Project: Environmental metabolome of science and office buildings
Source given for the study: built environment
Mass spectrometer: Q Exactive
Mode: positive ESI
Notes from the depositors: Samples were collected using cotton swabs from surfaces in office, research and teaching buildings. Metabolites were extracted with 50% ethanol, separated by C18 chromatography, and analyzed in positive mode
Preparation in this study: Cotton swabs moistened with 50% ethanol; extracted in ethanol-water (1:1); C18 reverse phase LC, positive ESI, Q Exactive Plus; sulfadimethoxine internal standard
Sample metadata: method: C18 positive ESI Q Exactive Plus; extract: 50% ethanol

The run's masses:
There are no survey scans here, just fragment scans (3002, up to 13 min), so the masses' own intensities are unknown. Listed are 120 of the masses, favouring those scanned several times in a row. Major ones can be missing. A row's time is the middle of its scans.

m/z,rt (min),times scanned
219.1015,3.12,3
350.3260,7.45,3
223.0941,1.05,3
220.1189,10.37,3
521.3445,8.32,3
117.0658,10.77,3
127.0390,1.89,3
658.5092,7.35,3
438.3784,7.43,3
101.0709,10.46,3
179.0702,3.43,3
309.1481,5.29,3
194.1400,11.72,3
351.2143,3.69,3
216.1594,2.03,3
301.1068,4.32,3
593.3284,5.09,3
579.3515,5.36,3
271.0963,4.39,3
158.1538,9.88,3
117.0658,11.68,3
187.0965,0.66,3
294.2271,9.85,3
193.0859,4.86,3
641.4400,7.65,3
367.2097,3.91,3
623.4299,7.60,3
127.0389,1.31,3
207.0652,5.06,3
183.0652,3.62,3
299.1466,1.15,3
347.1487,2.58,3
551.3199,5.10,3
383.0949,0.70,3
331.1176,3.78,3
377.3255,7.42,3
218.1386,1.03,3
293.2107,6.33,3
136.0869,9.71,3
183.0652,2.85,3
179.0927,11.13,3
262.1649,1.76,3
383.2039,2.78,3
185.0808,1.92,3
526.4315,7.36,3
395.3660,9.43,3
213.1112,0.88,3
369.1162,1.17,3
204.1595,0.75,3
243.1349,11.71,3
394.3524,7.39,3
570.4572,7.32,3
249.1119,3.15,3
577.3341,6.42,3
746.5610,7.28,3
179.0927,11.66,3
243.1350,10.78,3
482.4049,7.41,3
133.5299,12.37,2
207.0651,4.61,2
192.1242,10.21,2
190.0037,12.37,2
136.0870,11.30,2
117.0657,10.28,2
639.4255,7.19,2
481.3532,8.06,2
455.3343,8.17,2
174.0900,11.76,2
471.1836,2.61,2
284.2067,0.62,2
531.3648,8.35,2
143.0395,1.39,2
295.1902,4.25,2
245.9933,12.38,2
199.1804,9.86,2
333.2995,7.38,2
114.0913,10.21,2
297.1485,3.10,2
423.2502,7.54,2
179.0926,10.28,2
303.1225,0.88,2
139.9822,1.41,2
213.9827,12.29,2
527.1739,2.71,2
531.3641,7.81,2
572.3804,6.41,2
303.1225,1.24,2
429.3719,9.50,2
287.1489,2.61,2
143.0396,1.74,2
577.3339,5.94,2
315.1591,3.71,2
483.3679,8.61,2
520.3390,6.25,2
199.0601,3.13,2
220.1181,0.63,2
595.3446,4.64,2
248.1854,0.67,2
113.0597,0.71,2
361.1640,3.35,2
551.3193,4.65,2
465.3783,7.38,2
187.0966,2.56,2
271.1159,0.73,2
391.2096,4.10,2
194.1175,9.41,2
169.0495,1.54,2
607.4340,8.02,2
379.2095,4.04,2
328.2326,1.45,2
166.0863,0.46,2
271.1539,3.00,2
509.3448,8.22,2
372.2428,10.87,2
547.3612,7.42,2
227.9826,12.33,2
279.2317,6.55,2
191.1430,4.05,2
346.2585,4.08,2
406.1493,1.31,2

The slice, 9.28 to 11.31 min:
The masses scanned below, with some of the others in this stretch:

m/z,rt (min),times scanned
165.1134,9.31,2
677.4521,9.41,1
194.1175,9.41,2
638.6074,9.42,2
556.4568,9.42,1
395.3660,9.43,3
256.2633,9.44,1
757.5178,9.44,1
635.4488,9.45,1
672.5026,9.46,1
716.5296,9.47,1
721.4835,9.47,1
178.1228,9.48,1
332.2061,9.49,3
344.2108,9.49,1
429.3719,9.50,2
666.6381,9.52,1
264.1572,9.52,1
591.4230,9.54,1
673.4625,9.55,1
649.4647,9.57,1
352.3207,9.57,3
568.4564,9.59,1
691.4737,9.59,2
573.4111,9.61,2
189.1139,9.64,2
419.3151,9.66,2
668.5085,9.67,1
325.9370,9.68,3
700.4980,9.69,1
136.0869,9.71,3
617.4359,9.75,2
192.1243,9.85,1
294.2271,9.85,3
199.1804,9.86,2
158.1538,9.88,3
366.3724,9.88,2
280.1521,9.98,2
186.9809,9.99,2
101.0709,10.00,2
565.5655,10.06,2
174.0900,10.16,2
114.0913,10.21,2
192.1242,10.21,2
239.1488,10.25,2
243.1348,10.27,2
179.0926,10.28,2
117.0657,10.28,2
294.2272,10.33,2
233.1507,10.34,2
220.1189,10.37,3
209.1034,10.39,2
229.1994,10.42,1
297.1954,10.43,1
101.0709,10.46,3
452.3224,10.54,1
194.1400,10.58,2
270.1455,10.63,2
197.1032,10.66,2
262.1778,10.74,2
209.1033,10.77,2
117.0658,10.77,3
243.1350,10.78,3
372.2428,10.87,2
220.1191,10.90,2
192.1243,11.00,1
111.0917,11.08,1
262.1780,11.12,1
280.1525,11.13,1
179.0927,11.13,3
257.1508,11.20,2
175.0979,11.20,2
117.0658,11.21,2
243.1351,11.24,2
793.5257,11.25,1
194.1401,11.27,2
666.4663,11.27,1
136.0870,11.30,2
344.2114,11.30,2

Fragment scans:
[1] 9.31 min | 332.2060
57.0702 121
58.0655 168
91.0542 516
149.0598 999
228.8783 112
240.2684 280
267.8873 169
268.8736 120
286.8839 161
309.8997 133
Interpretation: Small ions: 91.0542 C7H7+, 58.0655 C3H8N+, 57.0702 C4H9+. Formula candidates: C16H30NO6+ 0.20. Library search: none.

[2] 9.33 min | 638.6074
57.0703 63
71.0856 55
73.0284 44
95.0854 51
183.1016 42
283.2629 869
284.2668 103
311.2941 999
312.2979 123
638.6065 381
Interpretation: Composition C40H80NO4+; not identified further.
Fragment ions:
- 638.6065 C40H80NO4+ precursor
- 311.2941 C20H39O2+
- 283.2629 C18H35O2+
- 183.1016 C10H15O3+
- 95.0854 C7H11+
- 73.0284 C3H5O2+
- 71.0856 C5H11+
- 57.0703 C4H9+

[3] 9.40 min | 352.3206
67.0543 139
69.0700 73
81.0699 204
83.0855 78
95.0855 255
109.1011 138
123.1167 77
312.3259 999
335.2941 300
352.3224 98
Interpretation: Composition C22H42NO2+; not identified further.
Fragment ions:
- 352.3224 C22H42NO2+ precursor
- 335.2941 C22H39O2+ (NH3 lost)
- 123.1167 C9H15+
- 109.1011 C8H13+
- 95.0855 C7H11+
- 83.0855 C6H11+
- 81.0699 C6H9+
- 69.0700 C5H9+
- 67.0543 C5H7+

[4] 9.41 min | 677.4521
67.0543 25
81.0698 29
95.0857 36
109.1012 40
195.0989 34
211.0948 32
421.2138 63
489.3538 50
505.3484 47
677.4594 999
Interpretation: Small ions: 109.1012 C8H13+, 95.0857 C7H11+, 81.0698 C6H9+, 67.0543 C5H7+. No confident formula. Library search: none.

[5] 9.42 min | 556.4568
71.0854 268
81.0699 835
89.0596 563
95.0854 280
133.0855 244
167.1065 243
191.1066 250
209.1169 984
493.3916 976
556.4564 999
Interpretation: Likely formula C32H58O6 ([M+NH4]+, ion C32H62NO6+).
Fragment ions:
- 556.4564 C32H62NO6+ precursor
- 209.1169 C12H17O3+
- 191.1066 C12H15O2+
- 167.1065 C10H15O2+
- 95.0854 C7H11+
- 81.0699 C6H9+
- 71.0854 C5H11+

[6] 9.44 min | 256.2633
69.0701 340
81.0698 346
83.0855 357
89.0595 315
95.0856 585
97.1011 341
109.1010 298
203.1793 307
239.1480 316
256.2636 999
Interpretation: Likely formula C16H33NO ([M+H]+, ion C16H34NO+).
Fragment ions:
- 256.2636 C16H34NO+ precursor
- 109.1010 C8H13+
- 97.1011 C7H13+ (C9H21NO lost)
- 95.0856 C7H11+
- 83.0855 C6H11+ (C10H23NO lost)
- 81.0698 C6H9+
- 69.0701 C5H9+ (C11H25NO lost)

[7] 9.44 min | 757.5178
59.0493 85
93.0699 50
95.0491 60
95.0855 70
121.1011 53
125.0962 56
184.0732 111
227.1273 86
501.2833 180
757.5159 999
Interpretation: Small ions: 95.0855 C7H11+, 95.0491 C6H7O+, 93.0699 C7H9+, 59.0493 C3H7O+. Formula candidates: C45H74O7P+ 0.15. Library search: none.

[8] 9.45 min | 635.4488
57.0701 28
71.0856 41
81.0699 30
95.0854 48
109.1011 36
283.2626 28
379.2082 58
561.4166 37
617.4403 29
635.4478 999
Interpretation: Likely formula C35H64O8 ([M+Na]+, ion C35H64NaO8+).
Fragment ions:
- 635.4478 C35H64NaO8+ precursor
- 617.4403 C35H62NaO7+ (H2O lost)
- 379.2082 C19H32NaO6+
- 283.2626 C18H35O2+
- 109.1011 C8H13+
- 95.0854 C7H11+
- 81.0699 C6H9+
- 71.0856 C5H11+
- 57.0701 C4H9+

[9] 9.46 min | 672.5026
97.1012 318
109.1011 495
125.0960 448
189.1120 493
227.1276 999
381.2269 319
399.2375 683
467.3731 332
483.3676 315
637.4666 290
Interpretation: Ion formula probably C37H70NO9+.
Fragment ions:
- 637.4666 C37H65O8+ (H2O + NH3 lost)
- 483.3676 C28H51O6+ (C9H19NO3 lost)
- 467.3731 C28H51O5+
- 399.2375 C21H35O7+
- 227.1276 C12H19O4+
- 189.1120 C9H17O4+
- 109.1011 C8H13+
- 97.1012 C7H13+

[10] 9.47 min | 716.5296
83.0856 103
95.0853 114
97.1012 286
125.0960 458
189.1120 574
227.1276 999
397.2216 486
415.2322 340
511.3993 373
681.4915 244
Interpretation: Ion formula probably C39H74NO10+.
Fragment ions:
- 681.4915 C39H69O9+ (H2O + NH3 lost)
- 511.3993 C30H55O6+
- 415.2322 C21H35O8+
- 227.1276 C12H19O4+
- 189.1120 C9H17O4+
- 97.1012 C7H13+
- 95.0853 C7H11+
- 83.0856 C6H11+

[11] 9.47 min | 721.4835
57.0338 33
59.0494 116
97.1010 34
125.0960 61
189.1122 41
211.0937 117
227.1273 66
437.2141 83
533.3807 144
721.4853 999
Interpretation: Ion formula probably C39H70NaO10+.
Fragment ions:
- 721.4853 C39H70NaO10+ precursor
- 533.3807 C30H54NaO6+ (C9H16O4 lost)
- 437.2141 C21H34NaO8+
- 227.1273 C12H19O4+
- 211.0937 C9H16NaO4+
- 189.1122 C9H17O4+
- 97.1010 C7H13+
- 59.0494 C3H7O+
- 57.0338 C3H5O+

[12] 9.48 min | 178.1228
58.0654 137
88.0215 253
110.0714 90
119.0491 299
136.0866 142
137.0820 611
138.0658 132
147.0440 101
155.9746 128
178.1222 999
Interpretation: Ion formula probably C11H16NO+.

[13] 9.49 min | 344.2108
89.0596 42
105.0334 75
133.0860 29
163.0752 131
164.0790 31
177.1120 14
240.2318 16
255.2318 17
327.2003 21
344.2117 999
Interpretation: Small ions: 133.0860 C6H13O3+, 89.0596 C4H9O2+. No confident formula. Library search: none.

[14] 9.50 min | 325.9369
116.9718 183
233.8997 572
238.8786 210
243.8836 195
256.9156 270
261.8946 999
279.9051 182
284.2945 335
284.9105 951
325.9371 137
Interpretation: Likely inorganic or metal-containing ion.

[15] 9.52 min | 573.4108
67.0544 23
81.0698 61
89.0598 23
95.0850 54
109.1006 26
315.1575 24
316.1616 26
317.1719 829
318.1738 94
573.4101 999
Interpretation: Likely formula C33H58O6 ([M+Na]+, ion C33H58NaO6+).
Fragment ions:
- 573.4101 C33H58NaO6+ precursor
- 317.1719 C17H26NaO4+
- 95.0850 C7H11+
- 81.0698 C6H9+

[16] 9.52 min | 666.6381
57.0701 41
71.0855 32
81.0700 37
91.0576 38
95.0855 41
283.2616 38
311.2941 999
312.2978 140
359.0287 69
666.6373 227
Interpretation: Ion formula probably C42H84NO4+.
Fragment ions:
- 666.6373 C42H84NO4+ precursor
- 311.2941 C20H39O2+
- 95.0855 C7H11+
- 57.0701 C4H9+

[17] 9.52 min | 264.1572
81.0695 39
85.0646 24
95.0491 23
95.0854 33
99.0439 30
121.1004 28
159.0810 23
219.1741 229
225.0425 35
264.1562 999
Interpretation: Small ions: 99.0439 C5H7O2+, 95.0854 C7H11+, 95.0491 C6H7O+, 85.0646 C5H9O+, 81.0695 C6H9+. No confident formula. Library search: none.

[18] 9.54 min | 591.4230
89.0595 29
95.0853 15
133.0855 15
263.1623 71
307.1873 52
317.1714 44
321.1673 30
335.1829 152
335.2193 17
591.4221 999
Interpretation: Composition C33H60NaO7+; not identified further. This ion alone may not settle the call.
Fragment ions:
- 591.4221 C33H60NaO7+ precursor
- 335.2193 C18H32NaO4+
- 335.1829 C17H28NaO5+
- 321.1673 C16H26NaO5+
- 317.1714 C17H26NaO4+
- 307.1873 C16H28NaO4+
- 263.1623 C14H24NaO3+
- 95.0853 C7H11+

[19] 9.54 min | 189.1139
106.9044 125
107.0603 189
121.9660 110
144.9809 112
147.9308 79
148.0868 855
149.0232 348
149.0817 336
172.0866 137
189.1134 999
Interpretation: Composition C10H13N4+; not identified further. This scan alone may not settle the call.
Fragment ions:
- 189.1134 C10H13N4+ precursor
- 172.0866 C10H10N3+ (NH3 lost)
- 149.0817 C7H9N4+ (C3H4 lost)
- 148.0868 C8H10N3+ (C2H3N lost)
- 107.0603 C6H7N2+ (C4H6N2 lost)

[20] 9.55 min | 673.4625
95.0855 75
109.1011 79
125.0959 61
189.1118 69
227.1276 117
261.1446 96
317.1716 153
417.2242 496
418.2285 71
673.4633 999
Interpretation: Formula candidates: C35H65N2O10+ 0.86. Top candidate: [M+H]+ of C35H64N2O10. Under C35H65N2O10+: assigned ions: 417.2242 C19H33N2O8+, 317.1716 C14H25N2O6+, 261.1446 C11H21N2O5+, 227.1276 C12H19O4+, 189.1118 C9H17O4+, 109.1011 C8H13+, 95.0855 C7H11+. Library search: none.

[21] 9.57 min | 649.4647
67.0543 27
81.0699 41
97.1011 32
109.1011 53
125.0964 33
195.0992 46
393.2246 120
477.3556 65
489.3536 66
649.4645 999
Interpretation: Likely formula C36H66O8 ([M+Na]+, ion C36H66NaO8+).
Fragment ions:
- 649.4645 C36H66NaO8+ precursor
- 489.3536 C28H50NaO5+ (C8H16O3 lost)
- 393.2246 C20H34NaO6+
- 195.0992 C9H16NaO3+
- 109.1011 C8H13+
- 97.1011 C7H13+
- 81.0699 C6H9+
- 67.0543 C5H7+

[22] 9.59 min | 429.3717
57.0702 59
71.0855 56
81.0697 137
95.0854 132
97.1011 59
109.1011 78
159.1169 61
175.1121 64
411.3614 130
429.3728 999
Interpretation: Likely formula C29H48O2 ([M+H]+, ion C29H49O2+). Class: Steroids and steroid derivatives.
Fragment ions:
- 429.3728 C29H49O2+ precursor
- 411.3614 C29H47O+ (H2O lost)
- 175.1121 C12H15O+
- 159.1169 C12H15+
- 109.1011 C8H13+
- 97.1011 C7H13+
- 95.0854 C7H11+
- 81.0697 C6H9+
- 71.0855 C5H11+
- 57.0702 C4H9+
Candidates for C29H48O2 [M+H]+, with the chance of each:
- CCC(CCC(C)C1CCC2C3C(=O)C=C4CC(O)CCC4(C)C3CCC12C)C(C)C 46%
- Stigmastane-3,6-dione, CCC(CCC(C)C1CCC2C3CC(=O)C4CC(=O)CCC4(C)C3CCC12C)C(C)C 8%
- CCC(CCC(C)C1CCC2C3C(C=O)=C4CC(O)CCC4(C)C3CCC12C)C(C)C 4%
- CCC(CCC(C)C1CCC2C3C(=O)C(=O)C4CCCCC4(C)C3CCC12C)C(C)C 3%
- other 39%

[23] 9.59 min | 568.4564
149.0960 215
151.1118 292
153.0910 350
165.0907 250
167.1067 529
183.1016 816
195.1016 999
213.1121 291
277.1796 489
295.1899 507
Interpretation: Comes out with scan 15, and the two masses fit one molecule, C33H58O6, as [M+Na]+ there and [M+NH4]+ here. So this ion is probably C33H62NO6+.
Fragment ions:
- 295.1899 C17H27O4+
- 277.1796 C17H25O3+
- 213.1121 C11H17O4+
- 195.1016 C11H15O3+
- 183.1016 C10H15O3+
- 167.1067 C10H15O2+
- 165.0907 C10H13O2+
- 153.0910 C9H13O2+
- 151.1118 C10H15O+
- 149.0960 C10H13O+

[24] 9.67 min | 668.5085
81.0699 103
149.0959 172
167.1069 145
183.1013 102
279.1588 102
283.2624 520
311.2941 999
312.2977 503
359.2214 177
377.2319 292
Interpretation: Likely formula C38H66O8 ([M+NH4]+, ion C38H70NO8+).
Fragment ions:
- 359.2214 C22H31O4+
- 311.2941 C20H39O2+
- 283.2624 C18H35O2+
- 279.1588 C16H23O4+
- 183.1013 C10H15O3+
- 167.1069 C10H15O2+
- 149.0959 C10H13O+
- 81.0699 C6H9+

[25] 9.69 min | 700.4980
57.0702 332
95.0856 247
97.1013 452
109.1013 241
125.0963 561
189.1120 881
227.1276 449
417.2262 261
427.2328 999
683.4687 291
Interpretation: Small ions: 109.1013 C8H13+, 97.1013 C7H13+, 95.0856 C7H11+, 57.0702 C4H9+. No confident formula. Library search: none.

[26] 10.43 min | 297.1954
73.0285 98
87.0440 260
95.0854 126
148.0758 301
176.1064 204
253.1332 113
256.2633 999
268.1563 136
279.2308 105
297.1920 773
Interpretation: Small ions: 95.0854 C7H11+, 87.0440 C4H7O2+, 73.0285 C3H5O2+. No confident formula. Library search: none.

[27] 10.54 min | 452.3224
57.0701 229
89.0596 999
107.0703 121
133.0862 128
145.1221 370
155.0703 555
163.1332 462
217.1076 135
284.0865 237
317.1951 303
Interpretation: [M+NH4]+ of C22H42O8; best candidate, uncertain: Bis[2-(2-butoxyethoxy)ethyl] hexandioate, CCCCOCCOCCOC(=O)CCCCC(=O)OCCOCCOCCCC.
Fragment ions:
- 217.1076 C10H17O5+
- 163.1332 C8H19O3+
- 155.0703 C8H11O3+
- 145.1221 C8H17O2+
- 133.0862 C6H13O3+
- 107.0703 C4H11O3+
- 89.0596 C4H9O2+
- 57.0701 C4H9+
Candidates for C22H42O8 [M+NH4]+, with the chance of each:
- Bis[2-(2-butoxyethoxy)ethyl] hexandioate, CCCCOCCOCCOC(=O)CCCCC(=O)OCCOCCOCCCC 69%
- other 31%

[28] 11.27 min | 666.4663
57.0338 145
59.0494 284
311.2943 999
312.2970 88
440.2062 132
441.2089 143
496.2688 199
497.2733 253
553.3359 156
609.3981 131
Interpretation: Small ions: 59.0494 C3H7O+, 57.0338 C3H5O+. No confident formula. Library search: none.

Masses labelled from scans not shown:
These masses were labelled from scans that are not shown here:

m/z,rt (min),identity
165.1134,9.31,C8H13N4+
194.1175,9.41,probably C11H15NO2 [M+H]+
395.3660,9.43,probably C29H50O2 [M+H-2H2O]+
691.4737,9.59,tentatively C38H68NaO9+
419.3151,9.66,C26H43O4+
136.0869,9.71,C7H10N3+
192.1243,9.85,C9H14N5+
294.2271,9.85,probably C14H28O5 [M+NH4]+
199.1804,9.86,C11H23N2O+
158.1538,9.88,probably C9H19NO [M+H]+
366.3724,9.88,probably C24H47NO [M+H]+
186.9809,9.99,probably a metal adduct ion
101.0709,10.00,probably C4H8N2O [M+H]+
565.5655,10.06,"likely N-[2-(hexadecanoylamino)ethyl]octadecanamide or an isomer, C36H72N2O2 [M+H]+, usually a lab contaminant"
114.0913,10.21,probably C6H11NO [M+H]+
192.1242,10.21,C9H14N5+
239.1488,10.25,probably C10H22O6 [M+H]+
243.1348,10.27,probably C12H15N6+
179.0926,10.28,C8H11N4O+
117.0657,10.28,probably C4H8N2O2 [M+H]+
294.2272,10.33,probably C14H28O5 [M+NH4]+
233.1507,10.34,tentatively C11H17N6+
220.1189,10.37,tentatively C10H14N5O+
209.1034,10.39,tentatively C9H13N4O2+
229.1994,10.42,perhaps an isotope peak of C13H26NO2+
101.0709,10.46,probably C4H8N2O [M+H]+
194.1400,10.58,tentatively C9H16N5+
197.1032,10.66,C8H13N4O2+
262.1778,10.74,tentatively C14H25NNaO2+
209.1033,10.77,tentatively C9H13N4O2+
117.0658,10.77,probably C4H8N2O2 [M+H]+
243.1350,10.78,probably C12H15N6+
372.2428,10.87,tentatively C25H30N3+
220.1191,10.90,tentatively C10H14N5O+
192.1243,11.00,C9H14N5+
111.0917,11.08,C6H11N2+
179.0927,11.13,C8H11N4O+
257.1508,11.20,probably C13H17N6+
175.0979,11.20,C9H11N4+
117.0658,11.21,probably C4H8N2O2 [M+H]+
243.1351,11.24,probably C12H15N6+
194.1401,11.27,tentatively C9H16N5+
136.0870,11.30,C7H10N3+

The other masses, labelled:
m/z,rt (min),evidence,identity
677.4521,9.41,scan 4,unassigned
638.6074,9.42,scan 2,C40H80NO4+
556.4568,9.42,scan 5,probably C32H58O6 [M+NH4]+
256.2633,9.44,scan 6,probably C16H33NO [M+H]+
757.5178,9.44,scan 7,unassigned
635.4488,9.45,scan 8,probably C35H64O8 [M+Na]+
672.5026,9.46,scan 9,tentatively C37H70NO9+
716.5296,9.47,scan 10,tentatively C39H74NO10+
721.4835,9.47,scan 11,tentatively C39H70NaO10+
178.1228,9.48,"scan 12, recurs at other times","tentatively C11H16NO+ (perhaps background, or a peak's tail)"
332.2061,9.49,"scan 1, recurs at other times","unassigned (perhaps background, or a peak's tail)"
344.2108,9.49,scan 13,unassigned
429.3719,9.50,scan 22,probably C29H48O2 [M+H]+
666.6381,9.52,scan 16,tentatively C42H84NO4+
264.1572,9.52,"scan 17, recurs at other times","unassigned (perhaps background, or a peak's tail)"
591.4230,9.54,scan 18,probably C33H60NaO7+
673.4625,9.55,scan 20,unassigned
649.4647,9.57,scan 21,probably C36H66O8 [M+Na]+
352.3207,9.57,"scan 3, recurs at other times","C22H42NO2+ (perhaps background, or a peak's tail)"
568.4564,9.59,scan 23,probably C33H58O6 [M+NH4]+
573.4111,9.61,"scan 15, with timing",probably [M+Na]+ of the molecule that gives 568.4564 (C33H58O6)
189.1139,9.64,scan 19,probably C10H13N4+
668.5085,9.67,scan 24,probably C38H66O8 [M+NH4]+
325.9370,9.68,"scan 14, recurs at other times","probably an inorganic or metal-containing ion (perhaps background, or a peak's tail)"
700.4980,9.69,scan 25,unassigned
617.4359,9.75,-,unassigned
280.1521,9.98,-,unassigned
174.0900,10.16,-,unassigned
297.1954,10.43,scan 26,unassigned
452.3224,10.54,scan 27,"tentatively Bis[2-(2-butoxyethoxy)ethyl] hexandioate, C22H42O8 [M+NH4]+, usually a lab contaminant"
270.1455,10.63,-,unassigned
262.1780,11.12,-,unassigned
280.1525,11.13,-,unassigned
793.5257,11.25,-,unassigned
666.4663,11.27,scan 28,unassigned
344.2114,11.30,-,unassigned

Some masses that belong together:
- At 9.59 min, 2 masses probably come from one molecule, C33H58O6: 568.4564 [M+NH4]+ and 573.4111 [M+Na]+.